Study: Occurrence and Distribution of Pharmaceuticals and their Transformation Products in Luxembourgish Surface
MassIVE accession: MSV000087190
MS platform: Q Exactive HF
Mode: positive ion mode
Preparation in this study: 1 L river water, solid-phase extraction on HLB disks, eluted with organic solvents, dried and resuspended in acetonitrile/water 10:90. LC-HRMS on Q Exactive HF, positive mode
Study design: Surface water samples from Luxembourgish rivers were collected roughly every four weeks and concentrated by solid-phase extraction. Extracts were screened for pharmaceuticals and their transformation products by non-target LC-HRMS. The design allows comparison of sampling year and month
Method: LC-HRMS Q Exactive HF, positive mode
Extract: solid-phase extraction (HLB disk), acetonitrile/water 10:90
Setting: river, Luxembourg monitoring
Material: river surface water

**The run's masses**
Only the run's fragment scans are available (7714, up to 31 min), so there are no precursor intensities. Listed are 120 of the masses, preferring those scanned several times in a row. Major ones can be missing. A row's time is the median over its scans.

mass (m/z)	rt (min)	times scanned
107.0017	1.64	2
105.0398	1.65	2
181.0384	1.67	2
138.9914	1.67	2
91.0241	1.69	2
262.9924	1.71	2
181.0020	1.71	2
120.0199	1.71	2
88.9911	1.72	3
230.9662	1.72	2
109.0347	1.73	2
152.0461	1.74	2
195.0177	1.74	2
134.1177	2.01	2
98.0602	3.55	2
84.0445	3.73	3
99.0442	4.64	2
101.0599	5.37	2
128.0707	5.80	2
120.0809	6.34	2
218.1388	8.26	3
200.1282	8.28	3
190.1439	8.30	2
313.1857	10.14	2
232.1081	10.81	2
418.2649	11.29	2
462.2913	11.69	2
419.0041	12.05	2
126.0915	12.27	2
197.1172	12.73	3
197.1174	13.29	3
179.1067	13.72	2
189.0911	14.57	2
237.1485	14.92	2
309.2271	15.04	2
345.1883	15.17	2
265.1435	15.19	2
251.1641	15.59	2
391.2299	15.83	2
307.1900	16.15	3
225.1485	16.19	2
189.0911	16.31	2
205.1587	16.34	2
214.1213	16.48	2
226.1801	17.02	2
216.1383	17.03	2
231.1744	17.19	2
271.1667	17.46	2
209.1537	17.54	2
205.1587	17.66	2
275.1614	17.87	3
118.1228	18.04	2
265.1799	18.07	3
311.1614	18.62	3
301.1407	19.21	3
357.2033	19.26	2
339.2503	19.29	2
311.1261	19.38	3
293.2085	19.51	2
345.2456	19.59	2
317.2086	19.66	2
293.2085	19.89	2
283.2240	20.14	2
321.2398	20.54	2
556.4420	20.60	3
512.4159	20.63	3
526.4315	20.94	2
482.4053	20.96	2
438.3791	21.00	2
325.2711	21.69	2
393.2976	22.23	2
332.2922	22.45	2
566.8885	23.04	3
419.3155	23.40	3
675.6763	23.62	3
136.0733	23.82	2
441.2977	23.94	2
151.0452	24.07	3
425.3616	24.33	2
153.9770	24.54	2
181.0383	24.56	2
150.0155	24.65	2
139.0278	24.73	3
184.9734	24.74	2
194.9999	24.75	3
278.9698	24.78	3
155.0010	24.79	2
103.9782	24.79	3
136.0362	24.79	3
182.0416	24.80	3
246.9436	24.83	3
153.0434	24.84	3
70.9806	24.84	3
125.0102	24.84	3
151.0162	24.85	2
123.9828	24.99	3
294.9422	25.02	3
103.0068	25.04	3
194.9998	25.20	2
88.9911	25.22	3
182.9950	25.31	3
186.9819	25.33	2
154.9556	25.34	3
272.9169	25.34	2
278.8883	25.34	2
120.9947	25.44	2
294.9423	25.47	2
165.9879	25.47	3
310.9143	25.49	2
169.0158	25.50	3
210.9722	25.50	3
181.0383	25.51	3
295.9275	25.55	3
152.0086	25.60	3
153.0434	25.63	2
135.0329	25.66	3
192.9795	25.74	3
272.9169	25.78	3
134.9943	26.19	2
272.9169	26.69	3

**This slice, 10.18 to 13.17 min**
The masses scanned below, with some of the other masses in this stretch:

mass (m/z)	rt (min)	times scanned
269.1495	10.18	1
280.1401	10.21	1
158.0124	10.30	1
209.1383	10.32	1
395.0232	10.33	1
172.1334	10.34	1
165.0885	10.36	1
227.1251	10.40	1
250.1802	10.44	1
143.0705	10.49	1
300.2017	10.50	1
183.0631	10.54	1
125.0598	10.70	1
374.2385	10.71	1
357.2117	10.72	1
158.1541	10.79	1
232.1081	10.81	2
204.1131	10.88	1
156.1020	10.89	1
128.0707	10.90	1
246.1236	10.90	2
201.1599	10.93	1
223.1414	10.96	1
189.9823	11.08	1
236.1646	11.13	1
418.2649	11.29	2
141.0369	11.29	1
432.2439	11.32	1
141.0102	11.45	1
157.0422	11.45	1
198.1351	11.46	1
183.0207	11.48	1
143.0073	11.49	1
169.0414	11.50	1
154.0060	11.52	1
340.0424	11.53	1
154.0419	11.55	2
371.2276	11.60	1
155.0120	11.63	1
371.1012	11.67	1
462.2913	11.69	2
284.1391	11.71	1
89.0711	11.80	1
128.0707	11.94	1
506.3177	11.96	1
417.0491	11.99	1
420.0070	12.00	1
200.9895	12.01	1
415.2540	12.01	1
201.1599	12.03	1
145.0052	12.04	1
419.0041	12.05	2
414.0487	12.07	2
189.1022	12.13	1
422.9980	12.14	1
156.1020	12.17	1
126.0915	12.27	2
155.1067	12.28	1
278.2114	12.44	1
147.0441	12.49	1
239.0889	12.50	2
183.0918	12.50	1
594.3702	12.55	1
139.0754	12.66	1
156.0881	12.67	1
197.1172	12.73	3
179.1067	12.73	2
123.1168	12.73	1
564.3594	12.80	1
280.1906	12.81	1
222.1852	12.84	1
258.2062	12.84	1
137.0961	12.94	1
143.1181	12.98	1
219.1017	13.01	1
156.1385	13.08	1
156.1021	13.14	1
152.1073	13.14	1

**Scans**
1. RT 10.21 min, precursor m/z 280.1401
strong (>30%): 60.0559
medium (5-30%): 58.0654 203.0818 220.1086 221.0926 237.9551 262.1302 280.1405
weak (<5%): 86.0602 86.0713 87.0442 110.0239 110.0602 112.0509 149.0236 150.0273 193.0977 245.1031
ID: Tentative composition C12H18N5O3+. Estimated probability 0.62.

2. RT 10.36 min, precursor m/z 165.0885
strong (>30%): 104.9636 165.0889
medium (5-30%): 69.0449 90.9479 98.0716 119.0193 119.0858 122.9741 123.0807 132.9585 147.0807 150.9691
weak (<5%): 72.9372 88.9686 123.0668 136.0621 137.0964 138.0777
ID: Tentative composition C6H9N6+. This spectrum alone may not be enough to confirm it.

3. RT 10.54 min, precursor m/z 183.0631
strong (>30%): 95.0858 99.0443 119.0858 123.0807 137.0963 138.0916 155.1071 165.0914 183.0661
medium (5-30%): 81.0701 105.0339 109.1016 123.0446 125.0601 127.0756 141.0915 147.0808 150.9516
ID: Small ions: 127.0756 C7H11O2+, 99.0443 C5H7O2+, 81.0701 C6H9+.

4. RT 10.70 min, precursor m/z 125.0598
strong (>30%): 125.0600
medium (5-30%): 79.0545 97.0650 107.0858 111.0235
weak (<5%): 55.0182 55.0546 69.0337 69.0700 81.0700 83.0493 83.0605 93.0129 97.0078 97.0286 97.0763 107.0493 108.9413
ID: Composition C7H9O2+; not identified further.

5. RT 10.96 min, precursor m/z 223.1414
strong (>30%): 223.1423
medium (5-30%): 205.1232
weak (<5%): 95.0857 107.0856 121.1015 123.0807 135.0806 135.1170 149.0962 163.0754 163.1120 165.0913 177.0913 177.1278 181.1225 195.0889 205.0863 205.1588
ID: Tentative composition C10H20N2NaO2+. Another ion of the same compound would help confirm this.

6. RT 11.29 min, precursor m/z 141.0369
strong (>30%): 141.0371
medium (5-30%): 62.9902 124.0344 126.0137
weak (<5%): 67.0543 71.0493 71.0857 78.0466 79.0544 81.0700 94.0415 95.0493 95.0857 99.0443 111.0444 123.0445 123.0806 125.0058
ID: Ion C7H9OS+, likely [M+H]+ of C7H8OS; structure open. Estimated probability 0.81.
Structure candidates for C7H8OS [M+H]+, most likely first: Methyl phenyl sulfoxide, C[S+]([O-])c1ccccc1 (45%); something else (55%)

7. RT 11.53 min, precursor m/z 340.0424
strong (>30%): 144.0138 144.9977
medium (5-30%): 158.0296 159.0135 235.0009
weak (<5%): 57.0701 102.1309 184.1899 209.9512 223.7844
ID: Ranked ion formulas (unconfirmed): C10H15NO10P+ 0.21.

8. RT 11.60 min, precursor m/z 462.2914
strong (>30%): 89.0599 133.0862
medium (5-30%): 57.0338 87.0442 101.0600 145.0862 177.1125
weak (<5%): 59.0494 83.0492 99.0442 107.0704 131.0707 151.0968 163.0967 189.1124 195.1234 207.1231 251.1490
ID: Ion C19H44NO11+, likely [M+NH4]+ of C19H40O11; structure open. Estimated probability 0.99.
Structure candidates for C19H40O11 [M+NH4]+, most likely first: OCCOCCOCCOCCOCC(O)COCCOCCOCCOCCO (in silico) (6%); OCCOCCOCCOCCOCCOCC(O)COCCOCCOCCO (in silico) (5%); something else (89%)

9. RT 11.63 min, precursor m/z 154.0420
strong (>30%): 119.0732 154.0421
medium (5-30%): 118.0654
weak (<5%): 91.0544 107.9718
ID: Composition C8H9ClN+; not identified further. Estimated probability 0.99.
Structure candidates for C8H8ClN [M+H]+, most likely first: 5-chloro-2,3-dihydro-1H-indole, Clc1ccc2c(c1)CCN2 (12%); 4-chloro-2,3-dihydro-1H-indole, Clc1cccc2c1CCN2 (8%); 7-chloro-2,3-dihydro-1H-indole, Clc1cccc2c1NCC2 (7%); 6-chloro-2,3-dihydro-1H-indole, Clc1ccc2c(c1)NCC2 (3%); something else (70%)

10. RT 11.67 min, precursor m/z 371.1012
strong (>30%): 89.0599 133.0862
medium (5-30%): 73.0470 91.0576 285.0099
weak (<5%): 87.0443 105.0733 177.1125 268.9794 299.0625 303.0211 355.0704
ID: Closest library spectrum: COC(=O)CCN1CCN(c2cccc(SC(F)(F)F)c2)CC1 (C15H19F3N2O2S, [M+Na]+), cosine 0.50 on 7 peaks; too weak to name it. Small ions: 133.0862 C6H13O3+, 89.0599 C4H9O2+.

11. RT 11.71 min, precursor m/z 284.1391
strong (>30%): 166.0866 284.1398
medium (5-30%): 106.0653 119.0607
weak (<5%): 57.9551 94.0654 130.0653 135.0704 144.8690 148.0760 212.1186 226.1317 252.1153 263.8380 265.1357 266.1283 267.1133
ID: Ion C16H18N3O2+, likely [M+H]+ of C16H17N3O2; structure open. Estimated probability 0.98.
Structure candidates for C16H17N3O2 [M+H]+, most likely first: NC(=Nc1ccccc1)N(CCC(=O)O)c1ccccc1 (in silico) (14%); something else (86%)

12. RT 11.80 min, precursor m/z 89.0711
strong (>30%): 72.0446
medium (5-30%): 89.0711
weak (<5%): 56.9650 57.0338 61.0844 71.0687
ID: Composition C3H9N2O+; not identified further. May be an in-source fragment. Estimated probability 1.00.

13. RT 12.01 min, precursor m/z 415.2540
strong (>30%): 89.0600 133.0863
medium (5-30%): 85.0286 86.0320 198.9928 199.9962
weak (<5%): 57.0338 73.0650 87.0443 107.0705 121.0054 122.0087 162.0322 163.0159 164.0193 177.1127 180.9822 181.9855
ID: [M+H]+ of C18H38O10; best candidate, uncertain: Nonaethylene glycol, OCCOCCOCCOCCOCCOCCOCCOCCOCCO. Estimated probability 0.61.
Structure candidates for C18H38O10 [M+H]+, most likely first: Nonaethylene glycol, OCCOCCOCCOCCOCCOCCOCCOCCOCCO (61%); something else (39%)

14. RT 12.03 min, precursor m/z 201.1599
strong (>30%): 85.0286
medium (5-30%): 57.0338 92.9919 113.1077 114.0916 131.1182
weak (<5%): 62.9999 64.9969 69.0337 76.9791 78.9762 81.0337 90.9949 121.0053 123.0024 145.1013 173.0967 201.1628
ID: Ion C10H21N2O2+, likely [M+H]+ of C10H20N2O2; structure open. Estimated probability 0.94.

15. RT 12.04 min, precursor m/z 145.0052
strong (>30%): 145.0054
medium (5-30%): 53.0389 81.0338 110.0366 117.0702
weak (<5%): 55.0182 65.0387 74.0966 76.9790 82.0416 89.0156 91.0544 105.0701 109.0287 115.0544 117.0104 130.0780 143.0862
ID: Composition C6H6ClO2+; not identified further. May be an in-source fragment. Estimated probability 0.99.

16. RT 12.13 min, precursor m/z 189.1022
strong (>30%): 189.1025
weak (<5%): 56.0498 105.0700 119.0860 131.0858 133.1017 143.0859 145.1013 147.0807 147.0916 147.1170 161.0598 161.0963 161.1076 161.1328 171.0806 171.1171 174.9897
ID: Tentative composition C11H13N2O+.

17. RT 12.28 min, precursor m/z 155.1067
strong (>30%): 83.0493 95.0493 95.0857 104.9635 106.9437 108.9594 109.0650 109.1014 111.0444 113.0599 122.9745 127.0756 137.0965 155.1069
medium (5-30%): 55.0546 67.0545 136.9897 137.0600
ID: Composition C9H15O2+; not identified further. Estimated probability 1.00.
Structure candidates for C9H14O2 [M+H]+, most likely first: 5-pentyl-3H-furan-2-one, CCCCCC1=CCC(=O)O1 (18%); 5-butyl-2,3-dihydropyran-6-one, CCCCC1=CCCOC1=O (7%); something else (75%)

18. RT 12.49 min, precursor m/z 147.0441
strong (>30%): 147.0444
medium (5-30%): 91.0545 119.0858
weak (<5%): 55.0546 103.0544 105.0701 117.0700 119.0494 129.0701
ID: Composition C9H7O2+; not identified further. Estimated probability 1.00.

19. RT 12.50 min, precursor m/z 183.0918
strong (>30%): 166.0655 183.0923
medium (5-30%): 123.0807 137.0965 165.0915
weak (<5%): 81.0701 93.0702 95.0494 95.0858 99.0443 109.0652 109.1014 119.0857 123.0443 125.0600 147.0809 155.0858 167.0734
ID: Ion C12H11N2+, likely [M+H]+ of C12H10N2; structure open. Estimated probability 0.98.

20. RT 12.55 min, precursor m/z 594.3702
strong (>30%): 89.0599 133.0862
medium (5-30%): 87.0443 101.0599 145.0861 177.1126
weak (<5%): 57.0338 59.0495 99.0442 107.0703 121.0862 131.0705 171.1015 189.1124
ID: Ion C25H56NO14+, likely [M+NH4]+ of C25H52O14; structure open. Estimated probability 0.97.
Structure candidates for C25H52O14 [M+NH4]+, most likely first: OCCOCCOCCOCCOCCOCCOCC(O)COCCOCCOCCOCCOCCO (in silico) (7%); OCCOCCOCCOCCOCCOCCOCCOCCOCCOCCOCCOCC(O)CO (in silico) (5%); COC(O)COCCOCCOCCOCCOCCOCCOCCOCCOCCOCCOCCO (4%); OCCOCCOCCOCCOCCOCCOCCOCC(O)COCCOCCOCCOCCO (in silico) (3%); something else (81%)

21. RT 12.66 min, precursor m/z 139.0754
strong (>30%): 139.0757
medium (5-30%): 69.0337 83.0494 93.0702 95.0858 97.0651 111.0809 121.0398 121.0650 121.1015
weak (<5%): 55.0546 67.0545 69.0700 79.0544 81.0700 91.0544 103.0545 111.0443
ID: Ion C8H11O2+, likely [M+H]+ of C8H10O2; structure open. Estimated probability 0.96.

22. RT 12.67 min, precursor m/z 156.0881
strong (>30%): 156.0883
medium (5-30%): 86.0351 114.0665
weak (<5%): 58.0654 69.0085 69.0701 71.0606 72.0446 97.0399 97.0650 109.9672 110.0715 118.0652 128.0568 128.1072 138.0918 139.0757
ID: Level 3: C5H9N5O | [M+H]+ | Atrazine-desisopropyl-2-hydroxy or isomer | CCNc1nc(=O)nc(N)[nH]1

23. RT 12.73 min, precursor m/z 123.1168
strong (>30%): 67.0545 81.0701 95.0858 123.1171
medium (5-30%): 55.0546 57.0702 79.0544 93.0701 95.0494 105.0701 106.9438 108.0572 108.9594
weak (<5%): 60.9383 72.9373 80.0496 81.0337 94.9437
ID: Composition C9H15+; not identified further. Estimated probability 0.99.

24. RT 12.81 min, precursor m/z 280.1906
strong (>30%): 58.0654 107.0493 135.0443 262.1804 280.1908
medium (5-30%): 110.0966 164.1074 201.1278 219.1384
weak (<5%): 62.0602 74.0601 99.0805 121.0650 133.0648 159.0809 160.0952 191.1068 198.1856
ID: Ion C16H26NO3+, likely [M+H]+ of C16H25NO3; structure open. Estimated probability 0.91.
Structure candidates for C16H25NO3 [M+H]+, most likely first: C[N+](C)([O-])CC(c1ccc(O)cc1)C1(O)CCCCC1 (39%); Tramadol N-Oxide, COc1cccc(C2(O)CCCCC2C[N+](C)(C)[O-])c1 (5%); something else (56%)

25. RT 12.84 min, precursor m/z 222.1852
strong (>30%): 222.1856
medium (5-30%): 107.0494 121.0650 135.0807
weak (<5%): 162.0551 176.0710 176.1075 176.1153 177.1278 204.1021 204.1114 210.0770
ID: Composition C14H24NO+; not identified further. Estimated probability 1.00.

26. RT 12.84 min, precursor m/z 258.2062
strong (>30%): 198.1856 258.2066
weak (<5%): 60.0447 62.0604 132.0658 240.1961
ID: Composition C14H28NO3+; not identified further. Estimated probability 0.98.
Structure candidates for C14H27NO3 [M+H]+, most likely first: 12-acetamidododecanoic acid, CC(=O)NCCCCCCCCCCCC(=O)O (11%); CCCCCC1CCCC(CC(=O)O)N1CCO (10%); something else (79%)

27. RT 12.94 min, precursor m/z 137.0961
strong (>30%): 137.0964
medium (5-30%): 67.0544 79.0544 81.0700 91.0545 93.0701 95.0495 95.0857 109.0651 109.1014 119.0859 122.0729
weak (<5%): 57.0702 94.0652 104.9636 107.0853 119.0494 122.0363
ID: Composition C9H13O+; not identified further. Estimated probability 1.00.

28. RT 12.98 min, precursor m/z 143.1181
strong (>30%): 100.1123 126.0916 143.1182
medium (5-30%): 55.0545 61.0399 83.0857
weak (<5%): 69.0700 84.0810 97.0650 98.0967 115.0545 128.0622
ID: Ion C7H15N2O+, likely [M+H]+ of C7H14N2O; structure open. Estimated probability 0.99.

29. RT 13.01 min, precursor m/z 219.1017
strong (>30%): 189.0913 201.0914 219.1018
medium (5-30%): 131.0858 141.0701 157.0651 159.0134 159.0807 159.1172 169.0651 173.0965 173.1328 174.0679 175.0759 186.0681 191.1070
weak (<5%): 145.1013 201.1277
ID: Composition C13H15O3+; not identified further. Estimated probability 1.00.

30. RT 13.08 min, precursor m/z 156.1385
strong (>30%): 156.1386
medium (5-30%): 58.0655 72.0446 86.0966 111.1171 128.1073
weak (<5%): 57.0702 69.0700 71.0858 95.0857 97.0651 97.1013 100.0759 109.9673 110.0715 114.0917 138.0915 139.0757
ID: Composition C9H18NO+; not identified further. Estimated probability 1.00.

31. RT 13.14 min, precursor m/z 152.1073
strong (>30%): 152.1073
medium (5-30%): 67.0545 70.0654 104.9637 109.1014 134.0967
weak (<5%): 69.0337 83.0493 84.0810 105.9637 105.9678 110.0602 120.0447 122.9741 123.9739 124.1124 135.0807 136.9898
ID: Composition C9H14NO+; not identified further. Estimated probability 0.99.

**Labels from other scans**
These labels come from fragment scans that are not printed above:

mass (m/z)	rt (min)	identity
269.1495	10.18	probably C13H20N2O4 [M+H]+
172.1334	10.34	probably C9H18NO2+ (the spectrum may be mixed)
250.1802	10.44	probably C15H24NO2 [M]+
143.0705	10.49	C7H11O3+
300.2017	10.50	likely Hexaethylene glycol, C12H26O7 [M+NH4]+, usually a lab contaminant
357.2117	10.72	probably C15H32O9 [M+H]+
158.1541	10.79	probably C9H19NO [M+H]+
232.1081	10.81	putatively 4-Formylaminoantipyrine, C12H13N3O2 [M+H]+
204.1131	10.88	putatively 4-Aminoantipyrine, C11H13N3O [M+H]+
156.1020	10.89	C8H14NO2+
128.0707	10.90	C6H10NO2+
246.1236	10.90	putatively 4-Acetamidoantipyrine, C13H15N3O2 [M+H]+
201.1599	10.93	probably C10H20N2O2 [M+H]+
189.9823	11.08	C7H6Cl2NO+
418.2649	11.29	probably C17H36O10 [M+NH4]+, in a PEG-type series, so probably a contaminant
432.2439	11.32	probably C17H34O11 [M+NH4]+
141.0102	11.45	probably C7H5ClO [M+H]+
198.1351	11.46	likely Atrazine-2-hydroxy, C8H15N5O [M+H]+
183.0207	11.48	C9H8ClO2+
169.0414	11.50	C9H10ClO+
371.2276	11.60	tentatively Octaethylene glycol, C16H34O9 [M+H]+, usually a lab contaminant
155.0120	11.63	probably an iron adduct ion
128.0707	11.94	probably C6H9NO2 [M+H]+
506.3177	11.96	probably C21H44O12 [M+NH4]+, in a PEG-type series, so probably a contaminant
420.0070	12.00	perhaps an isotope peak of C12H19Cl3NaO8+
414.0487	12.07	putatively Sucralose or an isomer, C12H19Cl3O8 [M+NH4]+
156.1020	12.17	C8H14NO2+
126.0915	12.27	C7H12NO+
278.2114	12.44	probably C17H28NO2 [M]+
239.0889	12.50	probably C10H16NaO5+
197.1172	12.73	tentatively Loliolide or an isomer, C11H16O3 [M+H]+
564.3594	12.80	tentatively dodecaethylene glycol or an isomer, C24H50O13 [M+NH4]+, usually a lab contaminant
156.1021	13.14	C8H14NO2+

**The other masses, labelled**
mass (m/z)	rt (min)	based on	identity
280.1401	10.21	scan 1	tentatively C12H18N5O3+
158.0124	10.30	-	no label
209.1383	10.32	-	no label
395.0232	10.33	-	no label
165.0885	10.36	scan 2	tentatively C6H9N6+
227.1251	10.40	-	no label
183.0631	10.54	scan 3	no label
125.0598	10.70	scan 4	probably C7H9O2+
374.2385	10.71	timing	probably [M+NH4]+ of the molecule that gives 357.2117 (C15H32O9)
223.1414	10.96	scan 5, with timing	probably [M+Na]+ of the molecule that gives 201.1599 (C10H20N2O2)
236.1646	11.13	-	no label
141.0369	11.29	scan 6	probably C7H8OS [M+H]+
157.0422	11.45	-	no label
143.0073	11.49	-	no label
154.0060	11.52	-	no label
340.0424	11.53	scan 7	no label
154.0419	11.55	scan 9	C8H9ClN+
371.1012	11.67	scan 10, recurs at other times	no label (perhaps background, or a peak's tail)
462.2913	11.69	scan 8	probably C19H40O11 [M+NH4]+, in a PEG-type series, so probably a contaminant
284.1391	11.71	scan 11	probably C16H17N3O2 [M+H]+
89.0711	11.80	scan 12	C3H9N2O+
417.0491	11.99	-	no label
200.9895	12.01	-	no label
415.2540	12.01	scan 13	tentatively Nonaethylene glycol, C18H38O10 [M+H]+, usually a lab contaminant
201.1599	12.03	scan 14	probably C10H20N2O2 [M+H]+
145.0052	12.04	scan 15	C6H6ClO2+
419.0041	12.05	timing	probably [M+Na]+ of the molecule that gives 414.0487 (putatively Sucralose or an isomer)
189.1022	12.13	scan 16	tentatively C11H13N2O+
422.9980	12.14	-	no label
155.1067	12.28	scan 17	C9H15O2+
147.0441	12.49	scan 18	C9H7O2+
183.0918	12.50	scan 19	probably C12H10N2 [M+H]+
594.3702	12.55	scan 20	probably C25H52O14 [M+NH4]+, in a PEG-type series, so probably a contaminant
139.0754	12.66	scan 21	probably C8H10O2 [M+H]+
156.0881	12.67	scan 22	tentatively Atrazine-desisopropyl-2-hydroxy or an isomer, C5H9N5O [M+H]+
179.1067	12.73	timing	probably [M+H-H2O]+ of the molecule that gives 197.1172 (tentatively Loliolide or an isomer)
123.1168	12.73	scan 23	C9H15+
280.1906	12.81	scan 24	probably C16H25NO3 [M+H]+
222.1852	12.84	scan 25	C14H24NO+
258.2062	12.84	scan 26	C14H28NO3+
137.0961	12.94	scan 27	C9H13O+
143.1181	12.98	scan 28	probably C7H14N2O [M+H]+
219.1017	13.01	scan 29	C13H15O3+
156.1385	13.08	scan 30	C9H18NO+
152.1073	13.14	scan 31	C9H14NO+

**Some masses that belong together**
- At 10.72 min, 2 masses probably come from one molecule, C15H32O9: 357.2117 [M+H]+ and 374.2385 [M+NH4]+.
- At 10.93 min, 2 masses probably come from one molecule, C10H20N2O2: 201.1599 [M+H]+ and 223.1414 [M+Na]+.
- At 12.07 min, 2 masses probably come from one molecule, putatively Sucralose or an isomer (C12H19Cl3O8): 414.0487 [M+NH4]+ and 419.0041 [M+Na]+.
- At 12.73 min, 2 masses probably come from one molecule, tentatively Loliolide or an isomer (C11H16O3): 197.1172 [M+H]+ and 179.1067 [M+H-H2O]+.